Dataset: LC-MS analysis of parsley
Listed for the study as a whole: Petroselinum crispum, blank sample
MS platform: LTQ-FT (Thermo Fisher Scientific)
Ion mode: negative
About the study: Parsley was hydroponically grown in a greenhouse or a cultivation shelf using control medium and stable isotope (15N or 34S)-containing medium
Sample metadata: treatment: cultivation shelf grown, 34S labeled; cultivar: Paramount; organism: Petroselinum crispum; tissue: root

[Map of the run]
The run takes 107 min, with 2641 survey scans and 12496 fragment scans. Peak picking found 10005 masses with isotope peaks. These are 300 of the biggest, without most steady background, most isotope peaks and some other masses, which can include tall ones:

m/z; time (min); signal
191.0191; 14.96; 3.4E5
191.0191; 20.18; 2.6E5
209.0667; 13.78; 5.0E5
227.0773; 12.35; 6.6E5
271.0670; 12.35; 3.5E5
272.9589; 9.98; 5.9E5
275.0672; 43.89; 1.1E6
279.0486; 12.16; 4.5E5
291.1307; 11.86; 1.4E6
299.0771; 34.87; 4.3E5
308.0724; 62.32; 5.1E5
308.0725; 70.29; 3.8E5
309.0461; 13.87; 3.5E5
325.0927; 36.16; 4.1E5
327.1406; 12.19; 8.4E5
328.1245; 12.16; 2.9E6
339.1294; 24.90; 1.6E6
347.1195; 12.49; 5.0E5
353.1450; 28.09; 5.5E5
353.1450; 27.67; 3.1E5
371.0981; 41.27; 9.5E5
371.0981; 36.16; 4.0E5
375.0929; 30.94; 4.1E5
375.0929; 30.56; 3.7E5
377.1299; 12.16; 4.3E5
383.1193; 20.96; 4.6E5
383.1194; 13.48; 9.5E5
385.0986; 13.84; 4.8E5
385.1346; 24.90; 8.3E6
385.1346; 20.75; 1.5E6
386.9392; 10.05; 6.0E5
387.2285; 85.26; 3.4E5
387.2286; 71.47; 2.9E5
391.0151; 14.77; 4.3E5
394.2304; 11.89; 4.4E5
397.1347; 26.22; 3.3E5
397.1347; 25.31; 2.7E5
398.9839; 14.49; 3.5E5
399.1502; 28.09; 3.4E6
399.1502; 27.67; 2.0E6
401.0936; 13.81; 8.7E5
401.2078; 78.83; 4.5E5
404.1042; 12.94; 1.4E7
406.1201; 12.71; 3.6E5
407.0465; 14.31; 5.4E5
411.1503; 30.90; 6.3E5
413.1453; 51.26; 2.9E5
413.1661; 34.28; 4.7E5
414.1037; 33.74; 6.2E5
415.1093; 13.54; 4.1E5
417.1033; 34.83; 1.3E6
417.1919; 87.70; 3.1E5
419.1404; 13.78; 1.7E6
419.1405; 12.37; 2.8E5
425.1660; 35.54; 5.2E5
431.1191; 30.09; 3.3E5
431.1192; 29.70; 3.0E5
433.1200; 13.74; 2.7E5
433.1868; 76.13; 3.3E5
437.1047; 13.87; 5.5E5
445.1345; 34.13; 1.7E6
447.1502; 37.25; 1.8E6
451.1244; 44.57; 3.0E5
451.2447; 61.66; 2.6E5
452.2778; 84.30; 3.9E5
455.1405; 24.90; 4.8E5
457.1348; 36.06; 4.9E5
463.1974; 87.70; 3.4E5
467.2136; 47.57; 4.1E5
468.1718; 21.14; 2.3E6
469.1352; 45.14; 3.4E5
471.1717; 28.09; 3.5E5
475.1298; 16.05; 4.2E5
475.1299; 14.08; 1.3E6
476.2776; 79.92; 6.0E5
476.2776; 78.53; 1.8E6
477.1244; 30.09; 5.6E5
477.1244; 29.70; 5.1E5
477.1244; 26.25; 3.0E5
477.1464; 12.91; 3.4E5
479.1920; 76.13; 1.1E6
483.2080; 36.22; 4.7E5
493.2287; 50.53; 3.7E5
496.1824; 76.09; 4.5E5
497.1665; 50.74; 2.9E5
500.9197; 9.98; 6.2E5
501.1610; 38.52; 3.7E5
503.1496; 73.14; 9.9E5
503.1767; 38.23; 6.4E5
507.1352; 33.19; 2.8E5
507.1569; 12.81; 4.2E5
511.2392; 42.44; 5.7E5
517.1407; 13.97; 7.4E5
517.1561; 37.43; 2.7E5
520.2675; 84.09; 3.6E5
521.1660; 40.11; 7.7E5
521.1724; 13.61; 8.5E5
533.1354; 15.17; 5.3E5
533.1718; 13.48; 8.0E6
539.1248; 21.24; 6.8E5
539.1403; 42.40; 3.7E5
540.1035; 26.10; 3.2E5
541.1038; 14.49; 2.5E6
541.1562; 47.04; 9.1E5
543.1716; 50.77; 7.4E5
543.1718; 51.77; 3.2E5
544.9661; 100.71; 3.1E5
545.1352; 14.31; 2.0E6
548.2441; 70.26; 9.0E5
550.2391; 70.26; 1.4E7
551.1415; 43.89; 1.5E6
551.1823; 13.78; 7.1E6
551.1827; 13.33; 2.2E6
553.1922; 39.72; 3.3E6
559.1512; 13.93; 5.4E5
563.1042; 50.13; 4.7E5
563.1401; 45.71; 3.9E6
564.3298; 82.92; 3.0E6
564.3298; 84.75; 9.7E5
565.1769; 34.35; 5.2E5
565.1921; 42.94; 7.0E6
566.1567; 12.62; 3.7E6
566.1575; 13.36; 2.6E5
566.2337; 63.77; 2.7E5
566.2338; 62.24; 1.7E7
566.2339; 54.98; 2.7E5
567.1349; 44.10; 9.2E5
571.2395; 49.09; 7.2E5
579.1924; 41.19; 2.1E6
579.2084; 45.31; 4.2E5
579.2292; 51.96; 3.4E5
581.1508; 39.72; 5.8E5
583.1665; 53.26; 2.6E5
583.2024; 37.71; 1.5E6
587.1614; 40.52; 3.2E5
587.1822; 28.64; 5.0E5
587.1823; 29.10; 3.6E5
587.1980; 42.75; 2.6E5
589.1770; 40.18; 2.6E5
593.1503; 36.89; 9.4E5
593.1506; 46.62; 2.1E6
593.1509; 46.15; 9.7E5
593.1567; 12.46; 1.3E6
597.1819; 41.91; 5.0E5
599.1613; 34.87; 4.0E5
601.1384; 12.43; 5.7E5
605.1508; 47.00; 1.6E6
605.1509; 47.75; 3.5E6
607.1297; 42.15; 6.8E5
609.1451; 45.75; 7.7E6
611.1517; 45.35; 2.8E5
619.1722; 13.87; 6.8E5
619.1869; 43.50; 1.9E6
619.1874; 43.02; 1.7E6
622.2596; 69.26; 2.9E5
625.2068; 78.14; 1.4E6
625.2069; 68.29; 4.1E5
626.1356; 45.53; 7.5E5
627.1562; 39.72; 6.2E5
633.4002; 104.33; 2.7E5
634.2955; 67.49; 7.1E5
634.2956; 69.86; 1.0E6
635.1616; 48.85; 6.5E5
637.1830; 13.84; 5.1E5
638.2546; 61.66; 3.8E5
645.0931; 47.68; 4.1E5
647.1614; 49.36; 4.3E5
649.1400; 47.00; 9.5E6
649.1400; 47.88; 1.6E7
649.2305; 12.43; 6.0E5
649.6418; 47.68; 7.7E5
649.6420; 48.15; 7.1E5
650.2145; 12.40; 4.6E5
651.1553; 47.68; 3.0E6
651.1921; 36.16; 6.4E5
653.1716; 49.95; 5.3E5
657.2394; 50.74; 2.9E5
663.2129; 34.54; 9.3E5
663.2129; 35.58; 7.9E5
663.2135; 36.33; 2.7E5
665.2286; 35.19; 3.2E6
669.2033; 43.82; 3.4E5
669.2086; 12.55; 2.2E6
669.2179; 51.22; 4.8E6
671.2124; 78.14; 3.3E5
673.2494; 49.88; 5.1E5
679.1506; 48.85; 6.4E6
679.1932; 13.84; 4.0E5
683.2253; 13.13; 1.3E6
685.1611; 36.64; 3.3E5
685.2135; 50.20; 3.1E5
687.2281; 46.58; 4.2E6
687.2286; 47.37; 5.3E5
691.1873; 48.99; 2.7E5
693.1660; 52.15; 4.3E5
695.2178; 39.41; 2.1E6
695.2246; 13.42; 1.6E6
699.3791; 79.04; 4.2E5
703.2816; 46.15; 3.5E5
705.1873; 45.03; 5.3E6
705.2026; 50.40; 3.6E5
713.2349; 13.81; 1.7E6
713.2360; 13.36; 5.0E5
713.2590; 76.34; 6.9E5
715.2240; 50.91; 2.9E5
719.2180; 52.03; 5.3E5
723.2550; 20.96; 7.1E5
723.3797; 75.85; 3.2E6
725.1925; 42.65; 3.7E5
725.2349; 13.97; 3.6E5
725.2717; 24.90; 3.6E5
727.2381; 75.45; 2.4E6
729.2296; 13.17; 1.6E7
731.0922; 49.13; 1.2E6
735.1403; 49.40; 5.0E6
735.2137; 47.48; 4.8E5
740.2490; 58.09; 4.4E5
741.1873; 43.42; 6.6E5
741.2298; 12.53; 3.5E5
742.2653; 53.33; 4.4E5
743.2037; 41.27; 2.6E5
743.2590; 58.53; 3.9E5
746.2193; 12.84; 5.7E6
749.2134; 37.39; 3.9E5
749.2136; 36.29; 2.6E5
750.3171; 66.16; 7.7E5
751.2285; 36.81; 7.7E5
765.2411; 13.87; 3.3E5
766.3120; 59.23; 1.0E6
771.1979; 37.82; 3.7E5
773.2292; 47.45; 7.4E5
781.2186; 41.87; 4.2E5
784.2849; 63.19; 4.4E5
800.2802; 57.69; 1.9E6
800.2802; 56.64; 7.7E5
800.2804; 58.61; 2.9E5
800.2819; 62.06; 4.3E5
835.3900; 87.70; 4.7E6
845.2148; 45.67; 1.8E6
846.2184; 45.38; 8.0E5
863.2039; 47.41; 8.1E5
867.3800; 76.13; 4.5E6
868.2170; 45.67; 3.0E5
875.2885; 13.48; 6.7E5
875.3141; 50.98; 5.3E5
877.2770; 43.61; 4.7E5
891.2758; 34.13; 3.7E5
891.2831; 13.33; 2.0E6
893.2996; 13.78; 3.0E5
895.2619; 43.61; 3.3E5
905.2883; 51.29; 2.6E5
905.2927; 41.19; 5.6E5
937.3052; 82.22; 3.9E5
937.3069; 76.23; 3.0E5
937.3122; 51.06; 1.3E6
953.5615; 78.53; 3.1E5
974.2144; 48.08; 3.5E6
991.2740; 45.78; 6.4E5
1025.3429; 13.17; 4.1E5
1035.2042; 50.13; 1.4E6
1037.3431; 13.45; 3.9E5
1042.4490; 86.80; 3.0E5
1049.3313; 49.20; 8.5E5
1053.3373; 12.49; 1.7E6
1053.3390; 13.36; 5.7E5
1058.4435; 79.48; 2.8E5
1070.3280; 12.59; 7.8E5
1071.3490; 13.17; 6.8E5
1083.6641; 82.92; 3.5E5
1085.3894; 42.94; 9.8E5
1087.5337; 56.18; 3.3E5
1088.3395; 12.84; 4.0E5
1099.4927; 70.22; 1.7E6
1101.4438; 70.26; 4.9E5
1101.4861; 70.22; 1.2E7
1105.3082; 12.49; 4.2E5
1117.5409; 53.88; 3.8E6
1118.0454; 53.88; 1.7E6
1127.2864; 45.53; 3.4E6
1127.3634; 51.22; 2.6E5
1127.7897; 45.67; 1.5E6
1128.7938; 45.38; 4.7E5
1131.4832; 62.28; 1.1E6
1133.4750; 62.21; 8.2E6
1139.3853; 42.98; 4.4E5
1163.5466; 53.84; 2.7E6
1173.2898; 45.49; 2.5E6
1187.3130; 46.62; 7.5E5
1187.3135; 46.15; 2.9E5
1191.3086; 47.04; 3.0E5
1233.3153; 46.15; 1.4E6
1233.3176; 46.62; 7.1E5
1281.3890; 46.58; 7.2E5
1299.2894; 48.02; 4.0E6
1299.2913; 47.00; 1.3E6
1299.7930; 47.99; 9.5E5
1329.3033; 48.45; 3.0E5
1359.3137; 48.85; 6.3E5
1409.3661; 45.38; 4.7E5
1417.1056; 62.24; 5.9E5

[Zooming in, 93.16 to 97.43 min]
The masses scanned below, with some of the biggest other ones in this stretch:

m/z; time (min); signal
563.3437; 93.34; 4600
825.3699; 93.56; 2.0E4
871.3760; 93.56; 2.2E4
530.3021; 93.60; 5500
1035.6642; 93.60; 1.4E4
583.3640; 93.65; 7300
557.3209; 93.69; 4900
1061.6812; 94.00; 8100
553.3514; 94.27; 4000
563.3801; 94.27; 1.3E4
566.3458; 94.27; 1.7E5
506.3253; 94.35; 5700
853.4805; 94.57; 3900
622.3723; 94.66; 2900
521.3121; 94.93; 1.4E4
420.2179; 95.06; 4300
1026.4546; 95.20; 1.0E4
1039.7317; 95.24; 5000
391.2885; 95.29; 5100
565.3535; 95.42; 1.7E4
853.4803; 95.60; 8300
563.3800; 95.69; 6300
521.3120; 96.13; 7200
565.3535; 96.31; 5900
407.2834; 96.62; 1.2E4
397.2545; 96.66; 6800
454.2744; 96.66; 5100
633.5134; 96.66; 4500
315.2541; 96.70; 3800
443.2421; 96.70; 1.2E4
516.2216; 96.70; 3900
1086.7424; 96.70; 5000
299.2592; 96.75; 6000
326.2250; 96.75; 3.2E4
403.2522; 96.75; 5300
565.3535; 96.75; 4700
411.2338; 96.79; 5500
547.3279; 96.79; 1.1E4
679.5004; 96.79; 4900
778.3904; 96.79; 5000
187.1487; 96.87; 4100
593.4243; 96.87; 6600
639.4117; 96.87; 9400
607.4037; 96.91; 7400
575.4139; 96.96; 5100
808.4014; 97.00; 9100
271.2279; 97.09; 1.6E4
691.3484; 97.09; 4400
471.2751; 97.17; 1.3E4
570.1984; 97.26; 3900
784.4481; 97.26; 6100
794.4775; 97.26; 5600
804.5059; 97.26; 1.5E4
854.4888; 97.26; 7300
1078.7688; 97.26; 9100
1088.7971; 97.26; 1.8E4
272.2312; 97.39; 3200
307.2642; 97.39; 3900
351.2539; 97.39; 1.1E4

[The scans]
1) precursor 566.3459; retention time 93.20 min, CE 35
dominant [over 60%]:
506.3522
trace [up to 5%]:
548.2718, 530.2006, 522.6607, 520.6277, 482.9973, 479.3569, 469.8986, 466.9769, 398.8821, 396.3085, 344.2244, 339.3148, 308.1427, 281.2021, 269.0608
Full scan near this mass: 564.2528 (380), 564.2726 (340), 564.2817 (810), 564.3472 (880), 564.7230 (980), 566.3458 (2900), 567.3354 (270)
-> Best ion formula, uncertain: C27H53NO9P-. This scan alone may not settle the call. Much of the strong signal is not assigned to this ion.

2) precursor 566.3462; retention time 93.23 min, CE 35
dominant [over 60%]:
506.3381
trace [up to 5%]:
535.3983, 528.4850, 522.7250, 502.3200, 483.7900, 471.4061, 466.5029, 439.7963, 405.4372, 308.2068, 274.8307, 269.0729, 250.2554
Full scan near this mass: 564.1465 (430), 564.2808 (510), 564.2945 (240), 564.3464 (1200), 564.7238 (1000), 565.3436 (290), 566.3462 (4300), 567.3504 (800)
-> Best ion formula, uncertain: C27H53NO9P-.

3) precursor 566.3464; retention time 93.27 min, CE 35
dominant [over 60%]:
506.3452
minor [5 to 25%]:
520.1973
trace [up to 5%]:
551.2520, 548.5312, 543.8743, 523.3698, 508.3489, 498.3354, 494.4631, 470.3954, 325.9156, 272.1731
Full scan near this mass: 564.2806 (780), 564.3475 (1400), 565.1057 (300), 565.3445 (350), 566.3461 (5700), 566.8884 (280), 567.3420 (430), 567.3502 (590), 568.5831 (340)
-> Best ion formula, uncertain: C27H53NO9P-.

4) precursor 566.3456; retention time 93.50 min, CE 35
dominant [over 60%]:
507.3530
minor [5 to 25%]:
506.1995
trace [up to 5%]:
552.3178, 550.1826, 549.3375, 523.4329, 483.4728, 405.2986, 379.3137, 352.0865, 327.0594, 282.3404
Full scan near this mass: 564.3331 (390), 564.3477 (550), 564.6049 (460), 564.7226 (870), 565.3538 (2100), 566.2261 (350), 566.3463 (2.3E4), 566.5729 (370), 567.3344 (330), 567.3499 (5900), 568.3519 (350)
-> Best ion formula, uncertain: C27H53NO9P-.

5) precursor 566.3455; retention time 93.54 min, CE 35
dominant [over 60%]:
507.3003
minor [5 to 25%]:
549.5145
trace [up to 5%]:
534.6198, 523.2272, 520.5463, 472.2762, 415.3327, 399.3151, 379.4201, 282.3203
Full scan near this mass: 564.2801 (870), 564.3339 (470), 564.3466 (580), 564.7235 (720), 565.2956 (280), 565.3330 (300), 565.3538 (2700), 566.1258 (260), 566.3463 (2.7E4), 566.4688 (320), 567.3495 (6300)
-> Best ion formula, uncertain: C27H53NO9P-. This scan alone may not settle the call.

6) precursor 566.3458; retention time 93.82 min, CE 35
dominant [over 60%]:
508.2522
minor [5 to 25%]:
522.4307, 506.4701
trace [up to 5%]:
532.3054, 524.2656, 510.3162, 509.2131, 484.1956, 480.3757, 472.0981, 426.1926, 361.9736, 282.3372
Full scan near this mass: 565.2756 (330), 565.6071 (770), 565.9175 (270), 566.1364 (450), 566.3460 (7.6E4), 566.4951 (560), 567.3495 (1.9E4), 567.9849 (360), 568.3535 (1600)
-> Ion formula C27H53NO9P-; adduct and structure open. This scan alone may not settle the call. Much of the strong signal is not assigned to this ion.

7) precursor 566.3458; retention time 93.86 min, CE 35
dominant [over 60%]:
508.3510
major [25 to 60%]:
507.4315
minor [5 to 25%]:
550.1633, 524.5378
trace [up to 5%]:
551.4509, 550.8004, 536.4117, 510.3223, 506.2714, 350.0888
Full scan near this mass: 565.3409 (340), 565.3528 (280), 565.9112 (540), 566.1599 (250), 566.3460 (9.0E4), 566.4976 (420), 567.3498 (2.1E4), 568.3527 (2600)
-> Ion formula C27H53NO9P-; adduct and structure open. This scan alone may not settle the call.

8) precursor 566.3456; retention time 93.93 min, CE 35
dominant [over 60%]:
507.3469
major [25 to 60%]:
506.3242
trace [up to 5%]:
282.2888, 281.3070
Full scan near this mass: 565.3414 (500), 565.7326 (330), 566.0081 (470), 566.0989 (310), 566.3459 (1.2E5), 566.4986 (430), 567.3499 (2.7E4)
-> Ion formula C27H53NO9P-; adduct and structure open.
Peak formulas, by exact mass:
  506.3242: C25H49NO7P- (C2H4O2 lost)
  507.3469: C26H52O7P- (CHNO2 lost)

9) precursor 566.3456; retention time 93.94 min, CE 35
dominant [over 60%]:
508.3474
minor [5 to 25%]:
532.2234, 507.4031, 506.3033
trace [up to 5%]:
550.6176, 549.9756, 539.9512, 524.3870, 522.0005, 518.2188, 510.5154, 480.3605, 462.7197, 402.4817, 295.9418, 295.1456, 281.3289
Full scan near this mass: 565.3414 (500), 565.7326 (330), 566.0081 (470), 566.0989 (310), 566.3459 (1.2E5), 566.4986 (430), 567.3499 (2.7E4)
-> Ion formula C27H53NO9P-; adduct and structure open. This scan alone may not settle the call.

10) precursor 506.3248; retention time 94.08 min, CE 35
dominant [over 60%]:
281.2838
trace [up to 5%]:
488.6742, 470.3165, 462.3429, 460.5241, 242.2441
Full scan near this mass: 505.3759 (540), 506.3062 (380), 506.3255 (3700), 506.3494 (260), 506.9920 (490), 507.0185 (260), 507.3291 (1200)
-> Comes out with scan 8, which has this ion among its fragments, so it may be a piece broken off in the ion source. Going by this scan only: Best ion formula, uncertain: C25H49NO7P-. Another ion of the same compound would help confirm this.
Peak formulas, by exact mass:
  281.2838: C19H37O-

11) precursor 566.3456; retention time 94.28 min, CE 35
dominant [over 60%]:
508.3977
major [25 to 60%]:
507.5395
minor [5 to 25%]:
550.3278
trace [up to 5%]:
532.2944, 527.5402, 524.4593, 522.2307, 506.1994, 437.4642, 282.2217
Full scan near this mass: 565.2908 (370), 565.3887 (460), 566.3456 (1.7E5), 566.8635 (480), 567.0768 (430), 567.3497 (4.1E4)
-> Best ion formula, uncertain: C27H53NO9P-. This scan alone may not settle the call. Much of the strong signal is not assigned to this ion.

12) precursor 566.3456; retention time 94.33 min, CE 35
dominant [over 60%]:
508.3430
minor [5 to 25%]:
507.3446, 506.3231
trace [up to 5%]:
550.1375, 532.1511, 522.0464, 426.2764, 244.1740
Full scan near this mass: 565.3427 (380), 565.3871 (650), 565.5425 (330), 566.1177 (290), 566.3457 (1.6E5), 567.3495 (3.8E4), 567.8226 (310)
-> Best ion formula, uncertain: C27H53NO9P-.
Peak formulas, by exact mass:
  506.3231: C25H49NO7P- (C2H4O2 lost)
  507.3446: C26H52O7P- (CHNO2 lost)
  508.3430: C25H51NO7P- (C2H2O2 lost)

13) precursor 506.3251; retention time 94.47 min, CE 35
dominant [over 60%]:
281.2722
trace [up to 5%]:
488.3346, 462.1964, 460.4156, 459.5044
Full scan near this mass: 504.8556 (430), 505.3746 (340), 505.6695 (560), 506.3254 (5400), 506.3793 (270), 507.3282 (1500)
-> This mass peaks at the same time as that of scan 8, which has this ion among its fragments, so it may be a piece formed before the scan. Without that clue: Best ion formula, uncertain: C25H49NO7P-. Another ion of the same compound would help confirm this.

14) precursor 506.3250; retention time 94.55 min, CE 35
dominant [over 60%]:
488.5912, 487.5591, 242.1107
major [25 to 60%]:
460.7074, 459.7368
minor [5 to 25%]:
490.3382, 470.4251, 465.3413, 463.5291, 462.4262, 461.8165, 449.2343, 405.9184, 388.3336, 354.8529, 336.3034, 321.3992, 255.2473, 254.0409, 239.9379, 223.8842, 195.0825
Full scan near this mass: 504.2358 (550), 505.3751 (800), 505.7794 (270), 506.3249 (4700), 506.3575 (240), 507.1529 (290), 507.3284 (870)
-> This mass peaks at the same time as that of scan 8, whose fragments include this mass, so it may be a piece formed before the scan. Going by this scan only: Best ion formula, uncertain: C25H49NO7P-. Another ion of the same compound would help confirm this. Much of the strong signal is not assigned to this ion.

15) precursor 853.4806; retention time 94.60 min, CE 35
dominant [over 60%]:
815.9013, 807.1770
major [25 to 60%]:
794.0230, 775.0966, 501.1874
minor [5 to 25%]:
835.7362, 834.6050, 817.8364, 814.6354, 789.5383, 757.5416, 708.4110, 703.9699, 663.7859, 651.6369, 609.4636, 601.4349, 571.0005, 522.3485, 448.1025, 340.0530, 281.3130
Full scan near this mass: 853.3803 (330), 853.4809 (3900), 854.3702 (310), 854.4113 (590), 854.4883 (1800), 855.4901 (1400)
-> Best ion formula, uncertain: C43H75NaO13P-. Another ion of the same compound would help confirm this. Much of the strong signal is not assigned to this ion.

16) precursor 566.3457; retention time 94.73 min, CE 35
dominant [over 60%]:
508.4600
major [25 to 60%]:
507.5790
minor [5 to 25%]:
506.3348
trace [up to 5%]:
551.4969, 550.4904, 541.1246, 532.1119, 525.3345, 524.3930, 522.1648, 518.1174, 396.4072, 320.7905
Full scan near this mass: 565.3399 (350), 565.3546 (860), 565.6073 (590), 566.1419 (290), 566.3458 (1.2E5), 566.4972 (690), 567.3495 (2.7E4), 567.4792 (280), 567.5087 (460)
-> Best ion formula, uncertain: C27H53NO9P-. This scan alone may not settle the call. Much of the strong signal is not assigned to this ion.

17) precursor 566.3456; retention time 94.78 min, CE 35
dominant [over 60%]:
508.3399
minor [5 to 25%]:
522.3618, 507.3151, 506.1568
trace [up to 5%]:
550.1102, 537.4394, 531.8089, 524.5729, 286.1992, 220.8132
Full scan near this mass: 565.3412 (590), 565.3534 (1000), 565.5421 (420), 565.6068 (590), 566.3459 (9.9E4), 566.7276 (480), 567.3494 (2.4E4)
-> Best ion formula, uncertain: C27H53NO9P-. This scan alone may not settle the call.
Peak formulas, by exact mass:
  508.3399: C25H51NO7P- (C2H2O2 lost)

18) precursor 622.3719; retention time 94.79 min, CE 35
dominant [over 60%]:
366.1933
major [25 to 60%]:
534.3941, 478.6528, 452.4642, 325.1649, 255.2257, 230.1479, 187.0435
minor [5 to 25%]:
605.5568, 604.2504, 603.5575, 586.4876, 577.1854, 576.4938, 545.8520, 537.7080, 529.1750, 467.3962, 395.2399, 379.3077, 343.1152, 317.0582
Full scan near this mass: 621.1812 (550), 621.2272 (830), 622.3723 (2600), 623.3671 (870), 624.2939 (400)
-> Best ion formula, uncertain: C30H57NO10P-.

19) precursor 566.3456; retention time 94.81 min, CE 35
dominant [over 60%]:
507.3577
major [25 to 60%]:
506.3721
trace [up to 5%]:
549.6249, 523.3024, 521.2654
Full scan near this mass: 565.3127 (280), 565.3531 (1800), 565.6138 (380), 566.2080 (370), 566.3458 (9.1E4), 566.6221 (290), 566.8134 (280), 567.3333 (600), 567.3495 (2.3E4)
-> Best ion formula, uncertain: C27H53NO9P-.

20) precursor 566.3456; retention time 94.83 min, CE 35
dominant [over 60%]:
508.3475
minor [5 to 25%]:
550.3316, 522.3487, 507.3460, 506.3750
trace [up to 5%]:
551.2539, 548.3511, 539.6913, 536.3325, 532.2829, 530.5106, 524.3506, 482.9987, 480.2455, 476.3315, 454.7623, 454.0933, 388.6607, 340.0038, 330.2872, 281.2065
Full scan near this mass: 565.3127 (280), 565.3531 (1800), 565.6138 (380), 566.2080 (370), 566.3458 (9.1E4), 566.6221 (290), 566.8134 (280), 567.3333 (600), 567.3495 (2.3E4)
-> Best ion formula, uncertain: C27H53NO9P-. This scan alone may not settle the call.

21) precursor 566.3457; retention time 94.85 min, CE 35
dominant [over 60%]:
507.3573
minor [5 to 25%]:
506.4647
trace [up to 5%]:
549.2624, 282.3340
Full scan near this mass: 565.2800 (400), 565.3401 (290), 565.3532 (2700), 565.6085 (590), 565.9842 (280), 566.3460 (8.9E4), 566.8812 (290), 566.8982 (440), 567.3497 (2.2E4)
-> Best ion formula, uncertain: C27H53NO9P-. This scan alone may not settle the call.

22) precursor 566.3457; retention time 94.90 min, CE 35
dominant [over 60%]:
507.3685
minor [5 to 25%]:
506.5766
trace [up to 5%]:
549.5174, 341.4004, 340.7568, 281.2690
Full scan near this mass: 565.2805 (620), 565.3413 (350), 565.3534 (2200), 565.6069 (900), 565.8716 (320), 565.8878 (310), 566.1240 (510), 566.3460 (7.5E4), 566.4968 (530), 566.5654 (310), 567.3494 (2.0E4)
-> Best ion formula, uncertain: C27H53NO9P-. This scan alone may not settle the call. Much of the strong signal is not assigned to this ion.

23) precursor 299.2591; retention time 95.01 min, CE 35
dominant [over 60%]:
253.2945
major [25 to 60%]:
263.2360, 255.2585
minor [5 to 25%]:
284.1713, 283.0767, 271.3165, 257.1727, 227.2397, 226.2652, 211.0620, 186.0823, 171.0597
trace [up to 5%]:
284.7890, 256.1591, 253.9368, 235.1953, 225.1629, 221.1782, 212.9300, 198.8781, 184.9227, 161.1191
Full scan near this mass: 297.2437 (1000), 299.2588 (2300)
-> Best ion formula, uncertain: C18H35O3-. Much of the strong signal is not assigned to this ion.

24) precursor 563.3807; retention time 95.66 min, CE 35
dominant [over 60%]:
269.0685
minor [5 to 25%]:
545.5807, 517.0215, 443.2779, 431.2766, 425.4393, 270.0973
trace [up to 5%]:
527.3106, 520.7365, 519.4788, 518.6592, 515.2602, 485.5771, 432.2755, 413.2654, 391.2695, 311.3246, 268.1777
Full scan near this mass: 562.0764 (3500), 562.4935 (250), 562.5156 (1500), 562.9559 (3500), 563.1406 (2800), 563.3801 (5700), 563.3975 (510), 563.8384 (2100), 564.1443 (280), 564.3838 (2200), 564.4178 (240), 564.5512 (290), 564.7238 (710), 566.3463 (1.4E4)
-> Candidate ion formulas, none certain: C28H56N2O7P- 0.10. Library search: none. The spectrum may be mixed.

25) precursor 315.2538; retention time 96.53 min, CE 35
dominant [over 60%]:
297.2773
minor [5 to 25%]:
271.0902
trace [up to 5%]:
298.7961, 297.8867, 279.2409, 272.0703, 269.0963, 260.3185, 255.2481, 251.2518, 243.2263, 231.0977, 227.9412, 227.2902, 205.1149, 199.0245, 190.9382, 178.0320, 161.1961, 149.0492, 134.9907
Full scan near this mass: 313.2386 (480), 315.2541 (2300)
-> Best ion formula, uncertain: C18H35O4-. This scan alone may not settle the call. Much of the strong signal is not assigned to this ion.

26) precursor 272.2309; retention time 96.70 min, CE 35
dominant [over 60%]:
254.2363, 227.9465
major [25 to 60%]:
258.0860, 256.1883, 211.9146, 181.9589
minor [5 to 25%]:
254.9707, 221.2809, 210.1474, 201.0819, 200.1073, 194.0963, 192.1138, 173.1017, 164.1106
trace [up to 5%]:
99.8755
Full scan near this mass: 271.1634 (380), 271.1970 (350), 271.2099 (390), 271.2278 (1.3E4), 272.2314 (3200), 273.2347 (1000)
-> Best ion formula, uncertain: C16H31O3-. What was isolated is the M+1 isotope of that ion.

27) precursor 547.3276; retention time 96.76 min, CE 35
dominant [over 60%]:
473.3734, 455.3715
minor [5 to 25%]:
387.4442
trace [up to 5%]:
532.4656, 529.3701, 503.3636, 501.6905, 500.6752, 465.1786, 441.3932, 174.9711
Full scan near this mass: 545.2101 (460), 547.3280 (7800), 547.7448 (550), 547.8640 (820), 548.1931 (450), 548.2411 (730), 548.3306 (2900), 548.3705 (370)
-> Best ion formula, uncertain: C31H47O8-. This scan alone may not settle the call. Much of the strong signal is not assigned to this ion.

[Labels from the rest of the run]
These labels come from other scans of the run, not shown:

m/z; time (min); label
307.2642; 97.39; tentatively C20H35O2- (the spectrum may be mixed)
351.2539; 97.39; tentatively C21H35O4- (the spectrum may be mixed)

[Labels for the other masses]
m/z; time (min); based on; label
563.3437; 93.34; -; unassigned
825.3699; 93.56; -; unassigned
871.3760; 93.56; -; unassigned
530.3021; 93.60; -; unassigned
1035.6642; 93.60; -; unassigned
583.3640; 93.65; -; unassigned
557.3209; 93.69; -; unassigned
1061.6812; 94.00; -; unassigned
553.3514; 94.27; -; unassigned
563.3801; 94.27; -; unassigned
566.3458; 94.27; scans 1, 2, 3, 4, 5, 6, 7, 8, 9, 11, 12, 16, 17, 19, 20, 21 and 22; tentatively C27H53NO9P- (the spectrum may be mixed)
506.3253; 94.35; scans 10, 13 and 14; tentatively C25H49NO7P-
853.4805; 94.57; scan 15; tentatively C43H75NaO13P- (the spectrum may be mixed)
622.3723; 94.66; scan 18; tentatively C30H57NO10P-
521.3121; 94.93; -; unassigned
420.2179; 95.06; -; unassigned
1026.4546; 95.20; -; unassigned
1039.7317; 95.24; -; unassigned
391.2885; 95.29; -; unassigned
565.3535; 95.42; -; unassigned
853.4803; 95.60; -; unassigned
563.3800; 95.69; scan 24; unassigned
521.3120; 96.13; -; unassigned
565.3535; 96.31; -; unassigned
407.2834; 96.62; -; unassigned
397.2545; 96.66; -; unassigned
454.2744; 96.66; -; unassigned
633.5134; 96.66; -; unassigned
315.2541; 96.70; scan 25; tentatively C18H35O4- (the spectrum may be mixed)
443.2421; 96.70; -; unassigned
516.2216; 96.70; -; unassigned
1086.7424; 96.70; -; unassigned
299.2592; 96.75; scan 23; tentatively C18H35O3- (the spectrum may be mixed)
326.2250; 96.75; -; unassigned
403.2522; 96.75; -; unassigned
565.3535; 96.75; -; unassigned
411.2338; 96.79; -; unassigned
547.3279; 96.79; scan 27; tentatively C31H47O8- (the spectrum may be mixed)
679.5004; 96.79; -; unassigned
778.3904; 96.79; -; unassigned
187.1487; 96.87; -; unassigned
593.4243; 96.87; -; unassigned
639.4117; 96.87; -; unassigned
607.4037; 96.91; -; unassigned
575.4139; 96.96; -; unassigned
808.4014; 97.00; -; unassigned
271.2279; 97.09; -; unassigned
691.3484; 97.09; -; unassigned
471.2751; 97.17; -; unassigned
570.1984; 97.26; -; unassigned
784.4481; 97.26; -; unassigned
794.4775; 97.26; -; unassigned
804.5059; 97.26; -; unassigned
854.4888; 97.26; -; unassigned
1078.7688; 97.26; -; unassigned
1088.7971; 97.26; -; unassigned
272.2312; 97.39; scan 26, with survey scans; probably an isotope peak of 271.2279